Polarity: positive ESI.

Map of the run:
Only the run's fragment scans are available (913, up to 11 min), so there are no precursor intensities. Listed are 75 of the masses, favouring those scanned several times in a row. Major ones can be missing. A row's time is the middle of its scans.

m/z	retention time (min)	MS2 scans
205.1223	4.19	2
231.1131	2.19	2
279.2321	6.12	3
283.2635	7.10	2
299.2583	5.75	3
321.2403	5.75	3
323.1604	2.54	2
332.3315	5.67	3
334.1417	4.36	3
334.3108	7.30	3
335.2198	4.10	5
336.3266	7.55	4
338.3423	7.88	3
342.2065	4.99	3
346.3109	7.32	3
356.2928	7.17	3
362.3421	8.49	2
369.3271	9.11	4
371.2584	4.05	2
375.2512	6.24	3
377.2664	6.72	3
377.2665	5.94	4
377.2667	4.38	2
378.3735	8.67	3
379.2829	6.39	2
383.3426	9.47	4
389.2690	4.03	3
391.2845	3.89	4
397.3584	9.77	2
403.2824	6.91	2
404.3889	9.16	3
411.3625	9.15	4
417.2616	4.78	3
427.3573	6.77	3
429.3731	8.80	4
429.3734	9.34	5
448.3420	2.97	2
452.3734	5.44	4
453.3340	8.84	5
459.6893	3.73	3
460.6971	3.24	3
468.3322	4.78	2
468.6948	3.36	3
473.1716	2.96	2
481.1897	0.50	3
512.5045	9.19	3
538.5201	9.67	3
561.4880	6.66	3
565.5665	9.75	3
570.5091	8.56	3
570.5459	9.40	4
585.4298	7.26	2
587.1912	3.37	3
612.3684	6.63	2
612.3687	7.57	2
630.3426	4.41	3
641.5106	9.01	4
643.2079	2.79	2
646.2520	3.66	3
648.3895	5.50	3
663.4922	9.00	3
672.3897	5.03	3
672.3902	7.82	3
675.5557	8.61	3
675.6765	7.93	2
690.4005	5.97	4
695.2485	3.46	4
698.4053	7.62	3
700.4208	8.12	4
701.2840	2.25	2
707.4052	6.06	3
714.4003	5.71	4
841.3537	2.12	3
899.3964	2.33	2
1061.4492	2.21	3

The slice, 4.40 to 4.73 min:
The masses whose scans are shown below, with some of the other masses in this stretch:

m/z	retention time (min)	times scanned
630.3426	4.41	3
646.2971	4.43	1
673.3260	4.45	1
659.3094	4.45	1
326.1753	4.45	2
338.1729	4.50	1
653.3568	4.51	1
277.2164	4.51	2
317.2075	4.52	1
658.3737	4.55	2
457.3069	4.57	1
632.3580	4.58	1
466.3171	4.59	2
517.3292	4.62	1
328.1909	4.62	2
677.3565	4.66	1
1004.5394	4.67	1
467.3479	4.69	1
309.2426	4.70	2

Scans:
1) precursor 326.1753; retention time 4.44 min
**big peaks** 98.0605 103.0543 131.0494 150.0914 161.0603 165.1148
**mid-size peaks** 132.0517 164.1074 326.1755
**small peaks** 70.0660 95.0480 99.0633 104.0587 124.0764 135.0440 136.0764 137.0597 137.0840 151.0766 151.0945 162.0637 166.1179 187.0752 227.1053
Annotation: Composition C20H24NO3+; not identified further. Confidence 1.00. Class: Benzodioxoles.
Peak formulas, by exact mass: 98.0605 C5H8NO+ | 103.0543 C8H7+ | 131.0494 C9H7O+ | 150.0914 C9H12NO+ | 161.0603 C10H9O2+ | 164.1074 C10H14NO+ | 165.1148 C10H15NO+• | 326.1755 C20H24NO3+ (precursor)

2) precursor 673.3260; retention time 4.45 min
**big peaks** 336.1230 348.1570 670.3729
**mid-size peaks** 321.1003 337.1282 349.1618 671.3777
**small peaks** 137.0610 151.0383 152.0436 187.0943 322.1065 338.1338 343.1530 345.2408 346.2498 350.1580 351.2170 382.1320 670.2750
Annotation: Tentatively O=C(C=CC=CCCC=Cc1ccc2c(c1)OCO2)N1CCCC1 (C20H23NO3, [2M+Na]+). This ion alone may not settle the call. Confidence 0.66.
Peak formulas, by exact mass: 321.1003 C20H14N2NaO+ | 336.1230 C20H18NO4+ | 348.1570 C20H23NNaO3+

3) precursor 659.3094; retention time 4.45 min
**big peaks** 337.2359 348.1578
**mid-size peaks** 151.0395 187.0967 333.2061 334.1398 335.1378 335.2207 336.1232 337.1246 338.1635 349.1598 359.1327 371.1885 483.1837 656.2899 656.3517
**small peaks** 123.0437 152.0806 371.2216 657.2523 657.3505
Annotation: No annotation.

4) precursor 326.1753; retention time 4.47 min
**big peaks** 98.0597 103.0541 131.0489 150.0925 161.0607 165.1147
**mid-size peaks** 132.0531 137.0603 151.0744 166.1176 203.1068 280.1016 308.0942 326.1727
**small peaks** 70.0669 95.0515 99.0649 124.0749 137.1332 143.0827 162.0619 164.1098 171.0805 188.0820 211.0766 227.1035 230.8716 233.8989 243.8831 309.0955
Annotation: Appears at about the same time as scan 2, and the two masses fit one molecule, C20H23NO3, as [2M+Na]+ there and [M+H]+ here. Tentatively O=C(C=CC=CCCC=Cc1ccc2c(c1)OCO2)N1CCCC1 (C20H23NO3, [M+H]+). Confidence 0.68.
Ranked candidates for C20H23NO3 [M+H]+: O=C(C=CC=CCCC=Cc1ccc2c(c1)OCO2)N1CCCC1 0.68 | not listed 0.32
Peak formulas, by exact mass: 98.0597 C5H8NO+ | 103.0541 C8H7+ | 131.0489 C9H7O+ | 137.0603 C8H9O2+ | 150.0925 C9H12NO+ | 161.0607 C10H9O2+ | 165.1147 C10H15NO+• | 171.0805 C12H11O+ | 203.1068 C13H15O2+ | 211.0766 C14H11O2+ | 326.1727 C20H24NO3+ (precursor)

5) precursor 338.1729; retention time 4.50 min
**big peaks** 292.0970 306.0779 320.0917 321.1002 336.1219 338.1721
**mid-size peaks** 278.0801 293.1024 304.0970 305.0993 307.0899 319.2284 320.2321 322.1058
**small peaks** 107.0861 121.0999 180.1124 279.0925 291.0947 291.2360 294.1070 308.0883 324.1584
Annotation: Composition C19H25NNaO3+; not identified further. This ion alone may not settle the call. Some main peaks are unassigned, so the spectrum may be mixed.

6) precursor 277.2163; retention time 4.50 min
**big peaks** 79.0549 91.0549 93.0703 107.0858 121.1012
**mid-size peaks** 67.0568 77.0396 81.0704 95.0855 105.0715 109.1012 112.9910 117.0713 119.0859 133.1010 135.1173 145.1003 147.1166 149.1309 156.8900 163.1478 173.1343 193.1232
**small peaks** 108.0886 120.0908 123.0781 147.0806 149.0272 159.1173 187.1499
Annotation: Tentatively the lipid FA 18:3;O (C18H30O3, [M+H-H2O]+). Confidence 0.70.
Peak formulas, by exact mass: 77.0396 C6H5+ | 79.0549 C6H7+ | 81.0704 C6H9+ | 91.0549 C7H7+ | 93.0703 C7H9+ | 95.0855 C7H11+ | 107.0858 C8H11+ | 109.1012 C8H13+ | 119.0859 C9H11+ | 121.1012 C9H13+ | 133.1010 C10H13+ | 135.1173 C10H15+ | 147.0806 C10H11O+ | 147.1166 C11H15+ | 163.1478 C12H19+ | 193.1232 C12H17O2+

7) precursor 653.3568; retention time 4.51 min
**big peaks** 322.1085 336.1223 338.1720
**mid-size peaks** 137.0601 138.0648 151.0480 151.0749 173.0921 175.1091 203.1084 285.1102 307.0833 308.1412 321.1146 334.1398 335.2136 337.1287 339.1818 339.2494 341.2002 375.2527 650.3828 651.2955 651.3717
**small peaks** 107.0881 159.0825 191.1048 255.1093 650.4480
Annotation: Tentatively piperettine, O=C(CCCCC=Cc1ccc2c(c1)OCO2)N1CCCCC1 (C19H25NO3, [2M+Na]+). This ion alone may not settle the call. Confidence 0.50.
Peak formulas, by exact mass: 137.0601 C8H9O2+ | 151.0480 C5H8N2NaO2+ | 151.0749 C9H11O2+ | 173.0921 C7H13N2O3+ | 175.1091 C10H16NaO+ | 191.1048 C10H16NaO2+ | 285.1102 C15H18NaO4+ | 308.1412 C21H19NNa+ | 321.1146 C23H15NO+• | 322.1085 C19H16NO4+ | 338.1720 C19H25NNaO3+ | 339.1818 C18H27O6+ | 339.2494 C15H35N2O6+ | 341.2002 C22H26N2Na+ | 375.2527 C23H35O4+

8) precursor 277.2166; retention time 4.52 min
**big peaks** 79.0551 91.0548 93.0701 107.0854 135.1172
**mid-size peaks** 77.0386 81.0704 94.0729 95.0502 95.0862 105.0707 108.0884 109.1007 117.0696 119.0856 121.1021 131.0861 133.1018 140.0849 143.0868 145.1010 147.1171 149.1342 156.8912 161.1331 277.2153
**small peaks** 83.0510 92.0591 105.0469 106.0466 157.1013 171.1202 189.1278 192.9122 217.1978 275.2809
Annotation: Composition C18H29O2+; not identified further. Confidence 1.00.
Peak formulas, by exact mass: 77.0386 C6H5+ | 79.0551 C6H7+ | 81.0704 C6H9+ | 91.0548 C7H7+ | 93.0701 C7H9+ | 95.0502 C6H7O+ | 95.0862 C7H11+ | 105.0707 C8H9+ | 107.0854 C8H11+ | 109.1007 C8H13+ | 117.0696 C9H9+ | 119.0856 C9H11+ | 121.1021 C9H13+ | 131.0861 C10H11+ | 133.1018 C10H13+ | 135.1172 C10H15+ | 145.1010 C11H13+ | 147.1171 C11H15+ | 161.1331 C12H17+ | 277.2153 C18H29O2+ (precursor)

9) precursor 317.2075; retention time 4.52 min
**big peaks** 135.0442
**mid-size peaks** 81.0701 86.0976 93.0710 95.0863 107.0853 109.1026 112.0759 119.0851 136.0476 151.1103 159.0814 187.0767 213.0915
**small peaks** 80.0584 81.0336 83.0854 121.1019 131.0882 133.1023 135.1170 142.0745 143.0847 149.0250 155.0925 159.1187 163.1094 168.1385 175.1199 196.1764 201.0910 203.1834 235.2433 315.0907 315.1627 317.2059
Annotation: Fragments with one fitting formula: 112.0759 C6H10NO+, 107.0853 C8H11+, 81.0701 C6H9+.

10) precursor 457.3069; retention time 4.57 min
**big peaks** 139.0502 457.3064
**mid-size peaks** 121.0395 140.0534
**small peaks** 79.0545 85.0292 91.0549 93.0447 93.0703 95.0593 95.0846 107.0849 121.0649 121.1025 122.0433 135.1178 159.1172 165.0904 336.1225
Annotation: Fragments with one fitting formula: 139.0502 C6H7N2O2+, 121.0395 C6H5N2O+.

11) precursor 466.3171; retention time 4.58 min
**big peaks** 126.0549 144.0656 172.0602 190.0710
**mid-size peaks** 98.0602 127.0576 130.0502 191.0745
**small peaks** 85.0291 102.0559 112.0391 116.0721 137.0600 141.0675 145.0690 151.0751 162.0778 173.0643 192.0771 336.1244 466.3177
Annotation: Ranked ion formulas (unconfirmed): C26H44NO6+, score 0.79. Under C26H44NO6+: assigned product ions: 190.0710 C7H12NO5+, 172.0602 C7H10NO4+, 144.0656 C6H10NO3+, 130.0502 C5H8NO3+, 126.0549 C6H8NO2+, 98.0602 C5H8NO+.

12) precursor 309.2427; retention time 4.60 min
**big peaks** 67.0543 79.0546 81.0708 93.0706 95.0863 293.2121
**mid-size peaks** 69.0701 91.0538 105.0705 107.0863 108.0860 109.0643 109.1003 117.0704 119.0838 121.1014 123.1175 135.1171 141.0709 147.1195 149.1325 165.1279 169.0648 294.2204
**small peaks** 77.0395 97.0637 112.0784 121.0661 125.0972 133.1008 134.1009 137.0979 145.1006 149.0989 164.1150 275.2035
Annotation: Composition C19H33O3+; not identified further. Confidence 1.00.
Ranked candidates for C19H34O4 [M+H-H2O]+: Avocadyne Acetate, C#CCCCCCCCCCCCC(O)CC(O)COC(C)=O 0.11 | not listed 0.89
Peak formulas, by exact mass: 67.0543 C5H7+ | 69.0701 C5H9+ | 77.0395 C6H5+ | 79.0546 C6H7+ | 81.0708 C6H9+ | 91.0538 C7H7+ | 93.0706 C7H9+ | 95.0863 C7H11+ | 105.0705 C8H9+ | 107.0863 C8H11+ | 109.0643 C7H9O+ | 117.0704 C9H9+ | 121.1014 C9H13+ | 123.1175 C9H15+ | 125.0972 C8H13O+ | 133.1008 C10H13+ | 135.1171 C10H15+ | 141.0709 C11H9+ | 145.1006 C11H13+ | 149.1325 C11H17+ | 165.1279 C11H17O+ | 293.2121 C18H29O3+

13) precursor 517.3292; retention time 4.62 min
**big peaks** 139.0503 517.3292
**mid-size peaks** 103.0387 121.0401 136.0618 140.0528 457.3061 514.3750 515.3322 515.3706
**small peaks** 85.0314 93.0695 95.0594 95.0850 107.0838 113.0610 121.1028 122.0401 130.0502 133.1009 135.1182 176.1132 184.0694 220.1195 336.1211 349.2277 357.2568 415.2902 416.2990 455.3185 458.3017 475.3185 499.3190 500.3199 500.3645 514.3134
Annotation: Fragments with one fitting formula: 139.0503 C6H7N2O2+, 136.0618 C5H6N5+, 103.0387 C4H7O3+.

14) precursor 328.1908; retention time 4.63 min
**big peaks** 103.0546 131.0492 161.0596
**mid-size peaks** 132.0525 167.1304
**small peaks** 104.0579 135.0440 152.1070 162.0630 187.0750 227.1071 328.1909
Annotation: Composition C20H26NO3+; not identified further. Confidence 1.00.
Peak formulas, by exact mass: 103.0546 C8H7+ | 131.0492 C9H7O+ | 152.1070 C9H14NO+ | 161.0596 C10H9O2+ | 328.1909 C20H26NO3+ (precursor)

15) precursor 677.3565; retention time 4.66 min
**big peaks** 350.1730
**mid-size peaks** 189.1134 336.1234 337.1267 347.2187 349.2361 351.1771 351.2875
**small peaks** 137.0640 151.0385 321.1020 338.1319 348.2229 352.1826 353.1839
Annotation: Tentatively Retrofractamide A, CC(C)CNC(=O)C=CC=CCCC=Cc1ccc2c(c1)OCO2 (C20H25NO3, [2M+Na]+). This ion alone may not settle the call. Confidence 0.67.
Peak formulas, by exact mass: 189.1134 C9H17O4+ | 336.1234 C20H18NO4+ | 349.2361 C19H34NaO4+ | 350.1730 C20H25NNaO3+ | 351.2875 C20H40NaO3+

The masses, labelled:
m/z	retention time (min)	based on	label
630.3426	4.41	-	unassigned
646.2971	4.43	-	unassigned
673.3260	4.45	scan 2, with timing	probably [2M+Na]+ of the molecule that gives 326.1753 (tentatively O=C(C=CC=CCCC=Cc1ccc2c(c1)OCO2)N1CCCC1)
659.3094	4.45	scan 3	unassigned
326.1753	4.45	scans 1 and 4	tentatively O=C(C=CC=CCCC=Cc1ccc2c(c1)OCO2)N1CCCC1, C20H23NO3 [M+H]+
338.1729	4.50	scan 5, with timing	probably [M+Na]+ of the molecule that gives 653.3568 (tentatively piperettine)
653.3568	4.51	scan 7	tentatively piperettine, C19H25NO3 [2M+Na]+
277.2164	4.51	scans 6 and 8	tentatively FA 18:3;O, C18H30O3 [M+H-H2O]+
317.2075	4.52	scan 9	unassigned
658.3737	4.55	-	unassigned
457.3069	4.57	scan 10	unassigned
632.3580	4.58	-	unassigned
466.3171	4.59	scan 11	unassigned
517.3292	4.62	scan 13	unassigned
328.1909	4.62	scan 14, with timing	probably [M+H]+ of the molecule that gives 677.3565 (tentatively Retrofractamide A)
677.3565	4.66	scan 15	tentatively Retrofractamide A, C20H25NO3 [2M+Na]+
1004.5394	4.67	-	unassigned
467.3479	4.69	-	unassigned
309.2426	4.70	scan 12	C19H33O3+

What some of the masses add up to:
- At 4.45 min, 2 masses probably come from one molecule, tentatively O=C(C=CC=CCCC=Cc1ccc2c(c1)OCO2)N1CCCC1 (C20H23NO3): 326.1753 [M+H]+ and 673.3260 [2M+Na]+.
- At 4.51 min, 2 masses probably come from one molecule, tentatively piperettine (C19H25NO3): 653.3568 [2M+Na]+ and 338.1729 [M+Na]+.
- At 4.66 min, 2 masses probably come from one molecule, tentatively Retrofractamide A (C20H25NO3): 677.3565 [2M+Na]+ and 328.1909 [M+H]+.